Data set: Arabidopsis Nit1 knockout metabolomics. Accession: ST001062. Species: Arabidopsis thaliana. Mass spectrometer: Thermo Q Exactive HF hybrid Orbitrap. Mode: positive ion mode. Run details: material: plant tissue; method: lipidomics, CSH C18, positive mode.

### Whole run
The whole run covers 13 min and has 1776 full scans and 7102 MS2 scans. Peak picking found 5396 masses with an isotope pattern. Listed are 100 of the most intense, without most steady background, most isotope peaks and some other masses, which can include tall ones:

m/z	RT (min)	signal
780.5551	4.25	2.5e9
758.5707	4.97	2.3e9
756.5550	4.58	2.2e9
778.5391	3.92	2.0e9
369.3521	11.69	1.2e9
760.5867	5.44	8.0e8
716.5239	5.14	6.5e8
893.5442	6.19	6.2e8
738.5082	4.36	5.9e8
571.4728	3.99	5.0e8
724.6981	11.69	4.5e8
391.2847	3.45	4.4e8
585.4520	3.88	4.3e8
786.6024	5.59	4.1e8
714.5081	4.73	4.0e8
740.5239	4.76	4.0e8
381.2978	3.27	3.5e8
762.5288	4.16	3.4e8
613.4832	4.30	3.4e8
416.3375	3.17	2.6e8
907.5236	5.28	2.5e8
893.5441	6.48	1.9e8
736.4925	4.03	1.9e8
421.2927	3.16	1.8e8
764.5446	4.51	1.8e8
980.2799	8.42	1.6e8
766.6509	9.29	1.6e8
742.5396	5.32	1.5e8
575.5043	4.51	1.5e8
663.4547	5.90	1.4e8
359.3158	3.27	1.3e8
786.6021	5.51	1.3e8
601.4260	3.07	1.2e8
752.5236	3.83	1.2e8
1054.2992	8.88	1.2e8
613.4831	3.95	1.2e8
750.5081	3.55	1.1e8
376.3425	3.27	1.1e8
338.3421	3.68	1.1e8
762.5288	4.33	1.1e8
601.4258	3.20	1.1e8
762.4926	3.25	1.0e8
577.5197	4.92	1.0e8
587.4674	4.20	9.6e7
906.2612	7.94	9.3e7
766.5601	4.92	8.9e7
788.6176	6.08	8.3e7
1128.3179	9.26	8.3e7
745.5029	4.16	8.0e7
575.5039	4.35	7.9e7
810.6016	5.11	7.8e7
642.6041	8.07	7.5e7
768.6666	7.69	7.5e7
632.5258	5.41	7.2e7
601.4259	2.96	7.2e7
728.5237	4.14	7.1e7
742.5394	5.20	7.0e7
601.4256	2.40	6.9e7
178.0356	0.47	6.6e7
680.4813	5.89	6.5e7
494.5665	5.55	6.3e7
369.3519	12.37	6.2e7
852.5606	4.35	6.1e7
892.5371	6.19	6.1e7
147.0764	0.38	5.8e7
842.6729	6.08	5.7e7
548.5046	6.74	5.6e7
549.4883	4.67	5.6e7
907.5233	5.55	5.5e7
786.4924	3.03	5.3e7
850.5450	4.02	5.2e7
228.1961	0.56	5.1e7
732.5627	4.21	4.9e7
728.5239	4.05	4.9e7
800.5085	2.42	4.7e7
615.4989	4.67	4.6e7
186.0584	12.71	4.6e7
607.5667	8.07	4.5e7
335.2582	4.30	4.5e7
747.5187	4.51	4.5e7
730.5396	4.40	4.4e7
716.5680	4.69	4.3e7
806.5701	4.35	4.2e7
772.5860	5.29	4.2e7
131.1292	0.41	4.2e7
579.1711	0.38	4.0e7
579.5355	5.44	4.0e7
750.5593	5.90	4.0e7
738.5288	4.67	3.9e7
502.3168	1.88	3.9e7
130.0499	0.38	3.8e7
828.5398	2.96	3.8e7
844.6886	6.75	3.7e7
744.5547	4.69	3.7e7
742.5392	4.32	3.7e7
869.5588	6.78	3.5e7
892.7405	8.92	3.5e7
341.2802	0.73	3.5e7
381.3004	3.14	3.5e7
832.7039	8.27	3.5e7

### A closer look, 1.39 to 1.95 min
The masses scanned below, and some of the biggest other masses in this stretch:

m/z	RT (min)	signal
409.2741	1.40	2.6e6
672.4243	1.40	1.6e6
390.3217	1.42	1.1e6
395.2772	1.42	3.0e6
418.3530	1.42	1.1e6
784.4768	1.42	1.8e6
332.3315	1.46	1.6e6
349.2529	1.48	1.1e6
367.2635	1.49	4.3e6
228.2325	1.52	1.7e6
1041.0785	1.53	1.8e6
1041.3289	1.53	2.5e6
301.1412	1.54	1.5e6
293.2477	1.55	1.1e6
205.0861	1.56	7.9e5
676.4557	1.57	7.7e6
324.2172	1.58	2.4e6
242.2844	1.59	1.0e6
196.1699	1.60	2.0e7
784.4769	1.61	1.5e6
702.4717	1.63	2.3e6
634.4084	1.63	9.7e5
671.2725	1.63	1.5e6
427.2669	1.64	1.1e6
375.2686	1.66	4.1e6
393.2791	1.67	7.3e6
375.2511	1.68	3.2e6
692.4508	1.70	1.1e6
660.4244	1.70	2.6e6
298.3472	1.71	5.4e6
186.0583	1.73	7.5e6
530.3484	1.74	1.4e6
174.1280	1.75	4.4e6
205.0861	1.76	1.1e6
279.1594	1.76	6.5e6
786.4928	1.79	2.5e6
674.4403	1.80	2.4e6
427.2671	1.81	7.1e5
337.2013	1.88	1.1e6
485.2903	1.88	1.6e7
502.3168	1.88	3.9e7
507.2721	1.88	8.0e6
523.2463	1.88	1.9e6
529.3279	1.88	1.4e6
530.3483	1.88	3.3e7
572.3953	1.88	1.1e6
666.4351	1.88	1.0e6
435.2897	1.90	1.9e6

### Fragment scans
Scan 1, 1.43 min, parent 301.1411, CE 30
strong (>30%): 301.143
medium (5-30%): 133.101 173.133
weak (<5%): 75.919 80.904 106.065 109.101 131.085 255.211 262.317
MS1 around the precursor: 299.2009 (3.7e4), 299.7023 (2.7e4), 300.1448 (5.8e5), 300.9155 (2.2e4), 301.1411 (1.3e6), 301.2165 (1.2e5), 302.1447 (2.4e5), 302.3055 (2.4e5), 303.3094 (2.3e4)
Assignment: Composition C16H22NaO4+; not identified further. Another ion of the same compound would help confirm this.
Fragment ions: m/z 301.143 C16H22NaO4+ precursor; m/z 173.133 C13H17+; m/z 133.101 C10H13+; m/z 131.085 C10H11+; m/z 109.101 C8H13+

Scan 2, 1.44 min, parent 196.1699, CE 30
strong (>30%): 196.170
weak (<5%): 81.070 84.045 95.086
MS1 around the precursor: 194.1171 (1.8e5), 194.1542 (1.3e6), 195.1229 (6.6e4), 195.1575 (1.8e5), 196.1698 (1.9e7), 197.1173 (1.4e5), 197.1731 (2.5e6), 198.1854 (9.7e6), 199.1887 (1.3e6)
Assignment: Composition C12H22NO+; not identified further.
Fragment ions: m/z 196.170 C12H22NO+ precursor; m/z 95.086 C7H11+; m/z 84.045 C4H6NO+; m/z 81.070 C6H9+

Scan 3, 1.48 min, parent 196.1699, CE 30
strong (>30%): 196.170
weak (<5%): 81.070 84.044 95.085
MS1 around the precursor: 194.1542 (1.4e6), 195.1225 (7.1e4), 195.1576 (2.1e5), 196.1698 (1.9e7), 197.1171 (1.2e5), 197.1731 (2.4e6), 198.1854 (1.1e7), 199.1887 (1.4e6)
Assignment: Composition C12H22NO+; not identified further.
Fragment ions: m/z 196.170 C12H22NO+ precursor; m/z 95.085 C7H11+; m/z 84.044 C4H6NO+; m/z 81.070 C6H9+

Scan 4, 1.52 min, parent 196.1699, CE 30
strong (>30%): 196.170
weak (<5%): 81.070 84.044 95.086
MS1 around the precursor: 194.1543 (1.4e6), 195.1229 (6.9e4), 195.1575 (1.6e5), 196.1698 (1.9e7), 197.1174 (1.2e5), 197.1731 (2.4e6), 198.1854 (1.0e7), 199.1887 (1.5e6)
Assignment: Composition C12H22NO+; not identified further.
Fragment ions: m/z 196.170 C12H22NO+ precursor; m/z 95.086 C7H11+; m/z 84.044 C4H6NO+; m/z 81.070 C6H9+

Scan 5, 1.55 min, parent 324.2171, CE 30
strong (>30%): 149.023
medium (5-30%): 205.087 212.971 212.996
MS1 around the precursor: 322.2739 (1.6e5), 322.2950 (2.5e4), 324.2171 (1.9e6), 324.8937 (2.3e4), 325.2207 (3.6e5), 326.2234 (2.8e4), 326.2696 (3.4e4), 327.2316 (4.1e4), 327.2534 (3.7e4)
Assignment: Composition C18H30NO4+; not identified further.
Fragment ions: m/z 149.023 C8H5O3+

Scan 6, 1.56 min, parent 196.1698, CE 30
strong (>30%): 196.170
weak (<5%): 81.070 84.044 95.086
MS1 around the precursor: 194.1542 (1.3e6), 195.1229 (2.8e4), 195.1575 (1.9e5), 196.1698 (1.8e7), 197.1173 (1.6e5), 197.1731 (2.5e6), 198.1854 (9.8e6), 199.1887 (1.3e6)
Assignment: Composition C12H22NO+; not identified further.
Fragment ions: m/z 196.170 C12H22NO+ precursor; m/z 95.086 C7H11+; m/z 84.044 C4H6NO+; m/z 81.070 C6H9+

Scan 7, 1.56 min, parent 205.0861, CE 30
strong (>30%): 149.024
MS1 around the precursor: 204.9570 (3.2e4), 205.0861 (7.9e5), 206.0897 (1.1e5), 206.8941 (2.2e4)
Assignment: Composition C12H13O3+; not identified further.
Ranked candidates for C12H14O4 [M+H-H2O]+: Diethyl phthalate, CCOC(=O)c1ccccc1C(=O)OCC 27%; other 73%
Fragment ions: m/z 149.024 C8H5O3+ (C4H8 lost)

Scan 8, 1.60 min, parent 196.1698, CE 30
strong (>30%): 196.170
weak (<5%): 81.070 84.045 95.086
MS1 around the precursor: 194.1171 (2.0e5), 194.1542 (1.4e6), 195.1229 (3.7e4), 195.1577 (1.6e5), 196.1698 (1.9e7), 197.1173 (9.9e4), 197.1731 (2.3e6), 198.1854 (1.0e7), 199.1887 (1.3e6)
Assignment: Composition C12H22NO+; not identified further.
Fragment ions: m/z 196.170 C12H22NO+ precursor; m/z 95.086 C7H11+; m/z 84.045 C4H6NO+; m/z 81.070 C6H9+

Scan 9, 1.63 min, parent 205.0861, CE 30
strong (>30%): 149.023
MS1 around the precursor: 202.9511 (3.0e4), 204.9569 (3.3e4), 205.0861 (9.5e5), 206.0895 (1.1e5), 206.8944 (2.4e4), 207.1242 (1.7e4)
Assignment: Composition C12H13O3+; not identified further.
Fragment ions: m/z 149.023 C8H5O3+ (C4H8 lost)

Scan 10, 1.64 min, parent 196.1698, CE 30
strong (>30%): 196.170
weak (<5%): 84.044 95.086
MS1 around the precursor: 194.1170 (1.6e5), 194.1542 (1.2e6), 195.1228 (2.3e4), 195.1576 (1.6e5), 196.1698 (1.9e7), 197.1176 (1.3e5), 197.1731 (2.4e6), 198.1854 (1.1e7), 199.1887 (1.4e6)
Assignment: Composition C12H22NO+; not identified further.
Fragment ions: m/z 196.170 C12H22NO+ precursor; m/z 95.086 C7H11+; m/z 84.044 C4H6NO+

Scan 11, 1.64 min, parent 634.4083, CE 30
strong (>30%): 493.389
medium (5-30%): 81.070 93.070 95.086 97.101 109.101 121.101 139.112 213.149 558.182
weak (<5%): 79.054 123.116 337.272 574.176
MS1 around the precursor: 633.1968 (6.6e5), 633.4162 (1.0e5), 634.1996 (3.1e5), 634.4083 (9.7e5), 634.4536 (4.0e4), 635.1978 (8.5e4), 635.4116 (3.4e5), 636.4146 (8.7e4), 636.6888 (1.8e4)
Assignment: Composition C32H61NO9P+; not identified further.
Fragment ions: m/z 493.389 C30H53O5+; m/z 213.149 C12H21O3+; m/z 139.112 C9H15O+; m/z 121.101 C9H13+; m/z 109.101 C8H13+; m/z 97.101 C7H13+; m/z 95.086 C7H11+; m/z 93.070 C7H9+; m/z 81.070 C6H9+; m/z 79.054 C6H7+

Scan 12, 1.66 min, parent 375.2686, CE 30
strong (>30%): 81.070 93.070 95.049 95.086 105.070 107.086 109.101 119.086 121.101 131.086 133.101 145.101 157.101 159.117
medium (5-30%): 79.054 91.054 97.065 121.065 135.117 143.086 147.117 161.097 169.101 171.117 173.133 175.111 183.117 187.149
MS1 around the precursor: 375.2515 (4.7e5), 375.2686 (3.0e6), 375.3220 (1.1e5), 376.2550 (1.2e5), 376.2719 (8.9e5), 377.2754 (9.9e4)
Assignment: Tentative composition C27H35O+.
Fragment ions: m/z 187.149 C14H19+; m/z 183.117 C14H15+; m/z 175.111 C12H15O+; m/z 173.133 C13H17+; m/z 171.117 C13H15+; m/z 169.101 C13H13+; m/z 161.097 C11H13O+; m/z 159.117 C12H15+; m/z 157.101 C12H13+; m/z 147.117 C11H15+; m/z 145.101 C11H13+; m/z 143.086 C11H11+; m/z 135.117 C10H15+; m/z 133.101 C10H13+; m/z 131.086 C10H11+; m/z 121.101 C9H13+; m/z 121.065 C8H9O+; m/z 119.086 C9H11+; m/z 109.101 C8H13+; m/z 107.086 C8H11+; m/z 105.070 C8H9+; m/z 97.065 C6H9O+; m/z 95.086 C7H11+; m/z 95.049 C6H7O+; m/z 93.070 C7H9+; m/z 91.054 C7H7+; m/z 81.070 C6H9+; m/z 79.054 C6H7+

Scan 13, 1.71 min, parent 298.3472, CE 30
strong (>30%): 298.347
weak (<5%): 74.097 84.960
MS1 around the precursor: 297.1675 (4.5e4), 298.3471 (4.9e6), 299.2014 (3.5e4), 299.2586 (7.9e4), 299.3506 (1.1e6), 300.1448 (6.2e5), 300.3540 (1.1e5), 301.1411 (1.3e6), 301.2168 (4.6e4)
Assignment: Composition C20H44N+; not identified further.
Fragment ions: m/z 298.347 C20H44N+ precursor; m/z 74.097 C4H12N+

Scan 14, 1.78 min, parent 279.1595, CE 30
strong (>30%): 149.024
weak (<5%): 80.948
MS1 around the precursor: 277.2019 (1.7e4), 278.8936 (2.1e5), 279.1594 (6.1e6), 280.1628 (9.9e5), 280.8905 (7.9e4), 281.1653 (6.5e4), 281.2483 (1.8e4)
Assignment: Tentatively Dibutyl phthalate, CCCCOC(=O)c1ccccc1C(=O)OCCCC or a related isomer (C16H22O4, [M+H]+).
Ranked candidates for C16H22O4 [M+H]+: Dibutyl phthalate, CCCCOC(=O)c1ccccc1C(=O)OCCCC 42%; Diisobutyl phthalate, CC(C)COC(=O)c1ccccc1C(=O)OCC(C)C 5%; Octyl hydrogen phthalate, CCCCCCCCOC(=O)c1ccccc1C(=O)O 4%; other 49%
Fragment ions: m/z 149.024 C8H5O3+

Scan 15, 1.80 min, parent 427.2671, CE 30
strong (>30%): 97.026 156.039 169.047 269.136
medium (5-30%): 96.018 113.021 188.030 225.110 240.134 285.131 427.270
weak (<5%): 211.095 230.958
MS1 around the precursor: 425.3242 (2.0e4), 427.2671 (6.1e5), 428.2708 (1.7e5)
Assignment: Likely formula C21H40O7 ([M+Na]+, ion C21H40NaO7+).
Fragment ions: m/z 427.270 C21H40NaO7+ precursor; m/z 285.131 C12H22NaO6+; m/z 269.136 C12H22NaO5+; m/z 225.110 C10H18NaO4+; m/z 211.095 C9H16NaO4+; m/z 169.047 C6H10NaO4+; m/z 113.021 C3H6NaO3+; m/z 97.026 C3H6NaO2+

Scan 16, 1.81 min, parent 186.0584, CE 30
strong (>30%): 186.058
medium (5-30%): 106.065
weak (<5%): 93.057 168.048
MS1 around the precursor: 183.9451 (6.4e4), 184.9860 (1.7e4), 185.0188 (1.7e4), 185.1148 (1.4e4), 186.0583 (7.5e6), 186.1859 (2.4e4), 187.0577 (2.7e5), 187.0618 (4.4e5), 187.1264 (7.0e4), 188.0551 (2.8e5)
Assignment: Tentative composition C8H12NO2S+. The call may need more than this one scan.
Fragment ions: m/z 186.058 C8H12NO2S+ precursor; m/z 168.048 C8H10NOS+ (H2O lost); m/z 106.065 C7H8N+ (CH4O2S lost); m/z 93.057 C6H7N+•

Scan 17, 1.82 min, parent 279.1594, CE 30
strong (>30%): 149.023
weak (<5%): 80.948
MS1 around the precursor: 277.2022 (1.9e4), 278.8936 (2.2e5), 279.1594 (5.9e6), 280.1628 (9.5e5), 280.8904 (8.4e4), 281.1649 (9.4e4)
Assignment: Tentatively Dibutyl phthalate, CCCCOC(=O)c1ccccc1C(=O)OCCCC or a related isomer (C16H22O4, [M+H]+).
Ranked candidates for C16H22O4 [M+H]+: Dibutyl phthalate, CCCCOC(=O)c1ccccc1C(=O)OCCCC 47%; Diisobutyl phthalate, CC(C)COC(=O)c1ccccc1C(=O)OCC(C)C 4%; Octyl hydrogen phthalate, CCCCCCCCOC(=O)c1ccccc1C(=O)O 4%; other 45%
Fragment ions: m/z 149.023 C8H5O3+

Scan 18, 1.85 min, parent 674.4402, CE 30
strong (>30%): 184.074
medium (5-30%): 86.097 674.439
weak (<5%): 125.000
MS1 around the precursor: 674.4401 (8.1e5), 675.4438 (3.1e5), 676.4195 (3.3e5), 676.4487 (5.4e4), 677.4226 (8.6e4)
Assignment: Tentative composition C35H65NO9P+. Class: Glycerophospholipids.
Fragment ions: m/z 674.439 C35H65NO9P+ precursor; m/z 184.074 C5H15NO4P+; m/z 86.097 C5H12N+

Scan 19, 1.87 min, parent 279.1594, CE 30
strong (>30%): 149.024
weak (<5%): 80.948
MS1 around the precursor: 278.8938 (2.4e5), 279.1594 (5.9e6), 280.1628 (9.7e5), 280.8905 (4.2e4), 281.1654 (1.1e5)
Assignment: Tentatively Dibutyl phthalate, CCCCOC(=O)c1ccccc1C(=O)OCCCC or a related isomer (C16H22O4, [M+H]+). Class: Benzene and substituted derivatives.
Ranked candidates for C16H22O4 [M+H]+: Dibutyl phthalate, CCCCOC(=O)c1ccccc1C(=O)OCCCC 41%; Diisobutyl phthalate, CC(C)COC(=O)c1ccccc1C(=O)OCC(C)C 5%; Octyl hydrogen phthalate, CCCCCCCCOC(=O)c1ccccc1C(=O)O 4%; other 50%
Fragment ions: m/z 149.024 C8H5O3+

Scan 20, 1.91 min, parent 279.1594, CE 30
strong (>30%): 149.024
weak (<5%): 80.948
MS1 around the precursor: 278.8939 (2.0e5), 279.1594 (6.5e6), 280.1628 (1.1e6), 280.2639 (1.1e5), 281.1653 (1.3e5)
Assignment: Tentatively Dibutyl phthalate, CCCCOC(=O)c1ccccc1C(=O)OCCCC or a related isomer (C16H22O4, [M+H]+).
Ranked candidates for C16H22O4 [M+H]+: Dibutyl phthalate, CCCCOC(=O)c1ccccc1C(=O)OCCCC 47%; Diisobutyl phthalate, CC(C)COC(=O)c1ccccc1C(=O)OCC(C)C 6%; Octyl hydrogen phthalate, CCCCCCCCOC(=O)c1ccccc1C(=O)O 4%; Butyl isobutyl phthalate, CCCCOC(=O)c1ccccc1C(=O)OCC(C)C 3%; other 40%
Fragment ions: m/z 149.024 C8H5O3+

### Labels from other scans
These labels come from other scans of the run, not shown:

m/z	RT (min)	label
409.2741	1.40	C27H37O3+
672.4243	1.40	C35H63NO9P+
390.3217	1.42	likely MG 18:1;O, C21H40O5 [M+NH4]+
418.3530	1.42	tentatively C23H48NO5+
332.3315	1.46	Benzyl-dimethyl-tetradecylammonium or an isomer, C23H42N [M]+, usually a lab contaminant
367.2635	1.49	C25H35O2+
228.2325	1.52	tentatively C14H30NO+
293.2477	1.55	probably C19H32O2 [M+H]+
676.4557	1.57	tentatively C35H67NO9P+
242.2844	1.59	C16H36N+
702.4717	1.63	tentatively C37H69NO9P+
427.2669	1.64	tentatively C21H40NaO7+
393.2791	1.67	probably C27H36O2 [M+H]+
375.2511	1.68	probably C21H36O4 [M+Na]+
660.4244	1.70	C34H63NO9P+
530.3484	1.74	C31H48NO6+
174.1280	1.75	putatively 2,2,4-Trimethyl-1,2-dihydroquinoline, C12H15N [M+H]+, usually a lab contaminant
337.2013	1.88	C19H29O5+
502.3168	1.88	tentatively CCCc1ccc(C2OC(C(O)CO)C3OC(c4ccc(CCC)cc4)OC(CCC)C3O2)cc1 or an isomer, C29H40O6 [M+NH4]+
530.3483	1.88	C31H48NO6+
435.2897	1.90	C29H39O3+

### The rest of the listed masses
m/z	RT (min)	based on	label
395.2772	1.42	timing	probably [M+Na]+ of the molecule that gives 390.3217 (likely MG 18:1;O)
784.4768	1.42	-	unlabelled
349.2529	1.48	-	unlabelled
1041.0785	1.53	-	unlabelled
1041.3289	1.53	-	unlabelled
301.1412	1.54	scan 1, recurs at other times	probably C16H22NaO4+ (perhaps background, or a peak's tail)
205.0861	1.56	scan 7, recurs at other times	C12H13O3+ (perhaps background, or a peak's tail)
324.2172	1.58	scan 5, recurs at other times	C18H30NO4+ (perhaps background, or a peak's tail)
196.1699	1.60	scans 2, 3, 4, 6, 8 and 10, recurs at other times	C12H22NO+ (perhaps background, or a peak's tail)
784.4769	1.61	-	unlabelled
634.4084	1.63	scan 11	C32H61NO9P+
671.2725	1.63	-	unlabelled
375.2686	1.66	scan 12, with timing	probably [M+H-H2O]+ of the molecule that gives 393.2791 (C27H36O2)
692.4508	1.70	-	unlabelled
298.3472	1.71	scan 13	C20H44N+
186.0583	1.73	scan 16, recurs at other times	tentatively C8H12NO2S+ (perhaps background, or a peak's tail)
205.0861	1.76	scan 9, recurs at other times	C12H13O3+ (perhaps background, or a peak's tail)
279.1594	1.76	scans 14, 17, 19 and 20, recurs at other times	tentatively Dibutyl phthalate or an isomer, C16H22O4 [M+H]+, usually a lab contaminant (perhaps background, or a peak's tail)
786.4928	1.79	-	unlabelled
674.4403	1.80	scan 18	tentatively C35H65NO9P+
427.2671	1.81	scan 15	probably C21H40O7 [M+Na]+
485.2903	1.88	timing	probably [M+H]+ of the molecule that gives 502.3168 (C29H40O6)
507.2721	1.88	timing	probably [M+Na]+ of the molecule that gives 502.3168 (C29H40O6)
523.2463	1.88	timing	probably [M+K]+ of the molecule that gives 502.3168 (C29H40O6)
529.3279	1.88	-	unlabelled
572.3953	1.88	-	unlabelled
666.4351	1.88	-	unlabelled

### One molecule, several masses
- At 1.42 min, 2 masses probably come from one molecule, likely MG 18:1;O (C21H40O5): 390.3217 [M+NH4]+ and 395.2772 [M+Na]+.
- At 1.67 min, 2 masses probably come from one molecule, C27H36O2: 393.2791 [M+H]+ and 375.2686 [M+H-H2O]+.
- At 1.88 min, 4 masses probably come from one molecule, tentatively CCCc1ccc(C2OC(C(O)CO)C3OC(c4ccc(CCC)cc4)OC(CCC)C3O2)cc1 or an isomer (C29H40O6): 502.3168 [M+NH4]+, 485.2903 [M+H]+, 507.2721 [M+Na]+ and 523.2463 [M+K]+.